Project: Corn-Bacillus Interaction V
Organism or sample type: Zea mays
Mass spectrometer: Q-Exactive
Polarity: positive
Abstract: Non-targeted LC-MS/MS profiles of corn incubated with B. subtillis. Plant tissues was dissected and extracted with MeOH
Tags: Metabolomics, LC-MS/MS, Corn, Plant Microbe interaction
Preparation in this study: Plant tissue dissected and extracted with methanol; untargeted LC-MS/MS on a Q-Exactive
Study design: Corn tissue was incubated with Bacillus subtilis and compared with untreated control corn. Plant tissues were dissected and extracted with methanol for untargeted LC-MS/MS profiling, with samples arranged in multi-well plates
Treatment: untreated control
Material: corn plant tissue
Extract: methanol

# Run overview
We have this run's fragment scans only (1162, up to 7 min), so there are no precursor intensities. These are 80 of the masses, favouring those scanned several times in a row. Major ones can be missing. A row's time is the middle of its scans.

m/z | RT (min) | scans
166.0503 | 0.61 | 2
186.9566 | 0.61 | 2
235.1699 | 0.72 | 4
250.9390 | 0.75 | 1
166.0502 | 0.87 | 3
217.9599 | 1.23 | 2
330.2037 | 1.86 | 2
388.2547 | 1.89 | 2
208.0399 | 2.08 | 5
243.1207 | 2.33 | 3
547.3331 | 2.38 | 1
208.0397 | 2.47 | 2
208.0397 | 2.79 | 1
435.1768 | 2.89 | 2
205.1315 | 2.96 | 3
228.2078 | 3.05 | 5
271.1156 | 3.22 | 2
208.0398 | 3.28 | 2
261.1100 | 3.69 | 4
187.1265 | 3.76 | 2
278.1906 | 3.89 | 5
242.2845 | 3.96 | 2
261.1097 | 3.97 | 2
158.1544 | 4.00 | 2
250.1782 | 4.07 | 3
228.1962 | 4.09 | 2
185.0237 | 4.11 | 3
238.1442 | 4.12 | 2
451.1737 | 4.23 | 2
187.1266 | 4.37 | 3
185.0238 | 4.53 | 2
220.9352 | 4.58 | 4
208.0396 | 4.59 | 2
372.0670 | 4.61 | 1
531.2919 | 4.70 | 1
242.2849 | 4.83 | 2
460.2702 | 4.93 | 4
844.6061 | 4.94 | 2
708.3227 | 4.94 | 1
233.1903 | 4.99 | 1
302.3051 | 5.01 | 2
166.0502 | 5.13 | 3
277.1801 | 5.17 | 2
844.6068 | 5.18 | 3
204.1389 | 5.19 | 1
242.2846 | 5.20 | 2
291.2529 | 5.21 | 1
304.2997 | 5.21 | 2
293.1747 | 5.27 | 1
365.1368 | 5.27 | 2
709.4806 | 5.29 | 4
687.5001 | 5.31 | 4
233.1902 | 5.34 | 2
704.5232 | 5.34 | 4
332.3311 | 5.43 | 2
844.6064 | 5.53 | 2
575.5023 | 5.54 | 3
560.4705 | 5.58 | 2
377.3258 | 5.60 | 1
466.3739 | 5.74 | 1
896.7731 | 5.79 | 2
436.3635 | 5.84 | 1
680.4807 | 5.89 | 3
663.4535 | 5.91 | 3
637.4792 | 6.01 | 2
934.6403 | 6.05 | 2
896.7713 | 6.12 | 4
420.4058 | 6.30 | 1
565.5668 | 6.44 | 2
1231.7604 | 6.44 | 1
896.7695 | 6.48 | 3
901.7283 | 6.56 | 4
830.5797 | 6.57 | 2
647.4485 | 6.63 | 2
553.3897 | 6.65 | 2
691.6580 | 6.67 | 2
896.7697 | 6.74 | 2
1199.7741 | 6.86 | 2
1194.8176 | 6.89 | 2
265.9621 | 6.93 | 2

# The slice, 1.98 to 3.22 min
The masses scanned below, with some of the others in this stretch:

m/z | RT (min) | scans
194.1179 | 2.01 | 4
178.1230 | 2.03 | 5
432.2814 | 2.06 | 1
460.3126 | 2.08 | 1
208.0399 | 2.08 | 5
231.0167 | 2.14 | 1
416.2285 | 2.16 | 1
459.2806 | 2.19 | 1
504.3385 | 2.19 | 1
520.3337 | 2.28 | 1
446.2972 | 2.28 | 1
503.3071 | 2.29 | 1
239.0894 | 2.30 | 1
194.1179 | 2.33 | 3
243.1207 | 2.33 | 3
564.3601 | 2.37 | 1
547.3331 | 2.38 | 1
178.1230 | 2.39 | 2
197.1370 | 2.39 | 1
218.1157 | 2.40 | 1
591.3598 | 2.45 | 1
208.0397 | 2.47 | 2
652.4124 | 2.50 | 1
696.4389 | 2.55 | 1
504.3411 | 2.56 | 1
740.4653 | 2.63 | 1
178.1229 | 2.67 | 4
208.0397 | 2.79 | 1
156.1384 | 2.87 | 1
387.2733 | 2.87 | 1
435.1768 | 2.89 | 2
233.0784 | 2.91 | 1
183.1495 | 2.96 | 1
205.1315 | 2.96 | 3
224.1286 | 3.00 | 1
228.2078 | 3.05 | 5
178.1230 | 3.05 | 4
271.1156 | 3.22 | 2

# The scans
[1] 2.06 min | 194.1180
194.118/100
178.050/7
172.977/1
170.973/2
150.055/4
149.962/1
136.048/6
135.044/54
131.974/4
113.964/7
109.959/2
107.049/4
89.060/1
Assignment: Ion formula C11H16NO2+; adduct and structure open.
Fragment ions:
  m/z 194.118 precursor
  m/z 150.055 C8H8NO2+ loss of C3H8
  m/z 135.044 C8H7O2+ loss of C3H9N
  m/z 107.049 C7H7O+ loss of C4H9NO

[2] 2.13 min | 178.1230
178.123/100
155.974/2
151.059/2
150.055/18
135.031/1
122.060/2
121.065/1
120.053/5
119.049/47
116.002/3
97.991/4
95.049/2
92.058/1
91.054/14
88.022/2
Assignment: Ion formula C11H16NO+; adduct and structure open.
Fragment ions:
  m/z 178.123 precursor
  m/z 119.049 C8H7O+ loss of C3H9N
  m/z 91.054 C7H7+ loss of C4H9NO

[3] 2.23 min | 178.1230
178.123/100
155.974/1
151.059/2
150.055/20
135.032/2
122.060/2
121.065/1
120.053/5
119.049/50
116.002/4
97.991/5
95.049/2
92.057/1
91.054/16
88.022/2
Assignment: Ion formula C11H16NO+; adduct and structure open.
Fragment ions:
  m/z 178.123 precursor
  m/z 122.060 C7H8NO+ loss of C4H8
  m/z 119.049 C8H7O+ loss of C3H9N
  m/z 91.054 C7H7+ loss of C4H9NO

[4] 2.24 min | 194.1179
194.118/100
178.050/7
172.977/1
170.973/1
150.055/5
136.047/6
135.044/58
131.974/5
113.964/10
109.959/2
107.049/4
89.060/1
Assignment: Ion formula C11H16NO2+; adduct and structure open.
Fragment ions:
  m/z 194.118 precursor
  m/z 150.055 C8H8NO2+ loss of C3H8
  m/z 135.044 C8H7O2+ loss of C3H9N
  m/z 107.049 C7H7O+ loss of C4H9NO

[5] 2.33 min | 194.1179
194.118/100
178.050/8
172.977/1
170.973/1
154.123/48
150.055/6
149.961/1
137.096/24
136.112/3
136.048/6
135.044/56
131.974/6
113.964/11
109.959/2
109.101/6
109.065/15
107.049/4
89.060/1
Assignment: Ion formula C11H16NO2+; adduct and structure open.
Fragment ions:
  m/z 194.118 precursor
  m/z 150.055 C8H8NO2+ loss of C3H8
  m/z 137.096 C9H13O+ loss of C2H3NO
  m/z 136.112 C9H14N+ loss of C2H2O2
  m/z 135.044 C8H7O2+ loss of C3H9N
  m/z 109.101 C8H13+ loss of C3H3NO2
  m/z 109.065 C7H9O+ loss of C4H7NO
  m/z 107.049 C7H7O+ loss of C4H9NO

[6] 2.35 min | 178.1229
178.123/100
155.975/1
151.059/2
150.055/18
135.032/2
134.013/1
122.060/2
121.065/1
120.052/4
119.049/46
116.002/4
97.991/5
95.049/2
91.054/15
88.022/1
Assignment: Ion formula C11H16NO+; adduct and structure open.
Fragment ions:
  m/z 178.123 precursor
  m/z 119.049 C8H7O+ loss of C3H9N
  m/z 91.054 C7H7+ loss of C4H9NO

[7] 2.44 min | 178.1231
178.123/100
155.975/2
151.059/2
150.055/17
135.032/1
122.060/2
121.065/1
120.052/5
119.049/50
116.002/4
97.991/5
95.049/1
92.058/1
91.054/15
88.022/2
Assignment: Ion formula C11H16NO+; adduct and structure open.
Fragment ions:
  m/z 178.123 precursor
  m/z 119.049 C8H7O+ loss of C3H9N
  m/z 91.054 C7H7+ loss of C4H9NO

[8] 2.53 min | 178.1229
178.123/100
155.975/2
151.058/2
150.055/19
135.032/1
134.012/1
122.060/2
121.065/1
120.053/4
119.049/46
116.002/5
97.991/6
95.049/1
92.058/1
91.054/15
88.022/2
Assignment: Ion formula C11H16NO+; adduct and structure open.
Fragment ions:
  m/z 178.123 precursor
  m/z 122.060 C7H8NO+ loss of C4H8
  m/z 119.049 C8H7O+ loss of C3H9N
  m/z 91.054 C7H7+ loss of C4H9NO

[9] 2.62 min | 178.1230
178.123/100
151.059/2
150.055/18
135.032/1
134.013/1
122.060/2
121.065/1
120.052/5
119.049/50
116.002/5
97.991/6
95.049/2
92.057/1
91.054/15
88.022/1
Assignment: Ion formula C11H16NO+; adduct and structure open.
Fragment ions:
  m/z 178.123 precursor
  m/z 122.060 C7H8NO+ loss of C4H8
  m/z 119.049 C8H7O+ loss of C3H9N
  m/z 91.054 C7H7+ loss of C4H9NO

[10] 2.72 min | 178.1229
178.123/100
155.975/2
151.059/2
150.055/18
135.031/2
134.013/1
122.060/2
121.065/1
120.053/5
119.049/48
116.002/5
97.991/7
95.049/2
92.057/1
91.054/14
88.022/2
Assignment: Ion formula C11H16NO+; adduct and structure open.
Fragment ions:
  m/z 178.123 precursor
  m/z 119.049 C8H7O+ loss of C3H9N
  m/z 91.054 C7H7+ loss of C4H9NO

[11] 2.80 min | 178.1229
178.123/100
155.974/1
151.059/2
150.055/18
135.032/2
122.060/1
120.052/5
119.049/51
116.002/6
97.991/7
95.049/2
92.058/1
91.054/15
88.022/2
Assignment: Ion formula C11H16NO+; adduct and structure open.
Fragment ions:
  m/z 178.123 precursor
  m/z 119.049 C8H7O+ loss of C3H9N
  m/z 91.054 C7H7+ loss of C4H9NO

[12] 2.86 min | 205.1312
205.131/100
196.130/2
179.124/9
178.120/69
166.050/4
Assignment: Ion formula C10H18N2NaO+; adduct and structure open.
Fragment ions:
  m/z 205.131 precursor
  m/z 178.120 C9H17NNaO+ loss of HCN

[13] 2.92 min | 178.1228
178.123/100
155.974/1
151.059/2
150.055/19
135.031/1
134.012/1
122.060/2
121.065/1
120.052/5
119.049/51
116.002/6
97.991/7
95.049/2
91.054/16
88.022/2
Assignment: Ion formula C11H16NO+; adduct and structure open.
Fragment ions:
  m/z 178.123 precursor
  m/z 119.049 C8H7O+ loss of C3H9N
  m/z 91.054 C7H7+ loss of C4H9NO

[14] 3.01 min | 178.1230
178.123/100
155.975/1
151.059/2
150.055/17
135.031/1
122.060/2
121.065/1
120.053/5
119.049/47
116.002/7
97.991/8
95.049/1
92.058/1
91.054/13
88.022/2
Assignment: Ion formula C11H16NO+; adduct and structure open.
Fragment ions:
  m/z 178.123 precursor
  m/z 119.049 C8H7O+ loss of C3H9N
  m/z 91.054 C7H7+ loss of C4H9NO

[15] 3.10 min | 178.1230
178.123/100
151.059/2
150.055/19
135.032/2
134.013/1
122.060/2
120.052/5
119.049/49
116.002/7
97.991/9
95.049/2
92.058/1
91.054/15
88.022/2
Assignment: Ion formula C11H16NO+; adduct and structure open.
Fragment ions:
  m/z 178.123 precursor
  m/z 119.049 C8H7O+ loss of C3H9N
  m/z 91.054 C7H7+ loss of C4H9NO

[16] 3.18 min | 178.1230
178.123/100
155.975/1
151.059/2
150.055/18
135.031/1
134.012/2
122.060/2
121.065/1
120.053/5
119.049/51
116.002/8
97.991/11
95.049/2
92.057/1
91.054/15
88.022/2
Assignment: Ion formula C11H16NO+; adduct and structure open.
Fragment ions:
  m/z 178.123 precursor
  m/z 119.049 C8H7O+ loss of C3H9N
  m/z 91.054 C7H7+ loss of C4H9NO

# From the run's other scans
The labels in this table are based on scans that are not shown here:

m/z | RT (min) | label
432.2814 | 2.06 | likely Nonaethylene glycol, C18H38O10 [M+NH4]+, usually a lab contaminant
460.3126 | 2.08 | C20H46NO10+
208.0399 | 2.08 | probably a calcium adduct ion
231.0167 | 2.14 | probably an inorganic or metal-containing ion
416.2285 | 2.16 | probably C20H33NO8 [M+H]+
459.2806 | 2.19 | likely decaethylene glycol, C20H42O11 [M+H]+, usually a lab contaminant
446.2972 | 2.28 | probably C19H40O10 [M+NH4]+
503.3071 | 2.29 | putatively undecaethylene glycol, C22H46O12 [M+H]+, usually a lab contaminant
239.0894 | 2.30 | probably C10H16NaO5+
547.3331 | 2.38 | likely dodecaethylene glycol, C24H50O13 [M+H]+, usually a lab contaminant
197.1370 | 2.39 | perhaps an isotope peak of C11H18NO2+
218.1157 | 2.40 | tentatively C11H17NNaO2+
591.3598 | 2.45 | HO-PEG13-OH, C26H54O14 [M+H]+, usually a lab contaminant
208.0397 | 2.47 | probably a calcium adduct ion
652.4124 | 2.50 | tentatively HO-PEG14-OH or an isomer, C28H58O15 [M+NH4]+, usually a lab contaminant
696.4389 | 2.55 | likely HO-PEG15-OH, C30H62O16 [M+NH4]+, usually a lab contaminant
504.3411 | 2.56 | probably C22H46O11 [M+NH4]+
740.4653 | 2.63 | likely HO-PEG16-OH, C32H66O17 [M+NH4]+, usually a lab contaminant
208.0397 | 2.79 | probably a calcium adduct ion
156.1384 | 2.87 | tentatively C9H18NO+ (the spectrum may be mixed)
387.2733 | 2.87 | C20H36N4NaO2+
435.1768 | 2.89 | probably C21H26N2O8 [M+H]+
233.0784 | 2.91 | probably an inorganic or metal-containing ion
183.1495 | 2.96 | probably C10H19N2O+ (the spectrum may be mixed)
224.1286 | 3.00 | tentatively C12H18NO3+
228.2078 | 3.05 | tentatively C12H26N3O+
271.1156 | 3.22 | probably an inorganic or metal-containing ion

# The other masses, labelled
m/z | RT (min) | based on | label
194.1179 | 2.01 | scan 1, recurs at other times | C11H16NO2+ (perhaps background, or a peak's tail)
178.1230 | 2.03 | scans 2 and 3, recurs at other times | C11H16NO+ (perhaps background, or a peak's tail)
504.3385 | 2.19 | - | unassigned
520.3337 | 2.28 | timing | probably [M+NH4]+ of the molecule that gives 503.3071 (putatively undecaethylene glycol), usually a lab contaminant
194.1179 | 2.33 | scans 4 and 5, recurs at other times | C11H16NO2+ (perhaps background, or a peak's tail)
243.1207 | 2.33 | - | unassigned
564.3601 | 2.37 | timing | probably [M+NH4]+ of the molecule that gives 547.3331 (likely dodecaethylene glycol), usually a lab contaminant
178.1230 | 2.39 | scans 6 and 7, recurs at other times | C11H16NO+ (perhaps background, or a peak's tail)
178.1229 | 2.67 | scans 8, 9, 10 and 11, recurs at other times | C11H16NO+ (perhaps background, or a peak's tail)
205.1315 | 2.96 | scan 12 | C10H18N2NaO+
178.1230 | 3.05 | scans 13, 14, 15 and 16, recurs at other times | C11H16NO+ (perhaps background, or a peak's tail)

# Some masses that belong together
- At 2.29 min, 2 masses probably come from one molecule, putatively undecaethylene glycol (C22H46O12), usually a lab contaminant: 503.3071 [M+H]+ and 520.3337 [M+NH4]+.
- At 2.38 min, 2 masses probably come from one molecule, likely dodecaethylene glycol (C24H50O13), usually a lab contaminant: 547.3331 [M+H]+ and 564.3601 [M+NH4]+.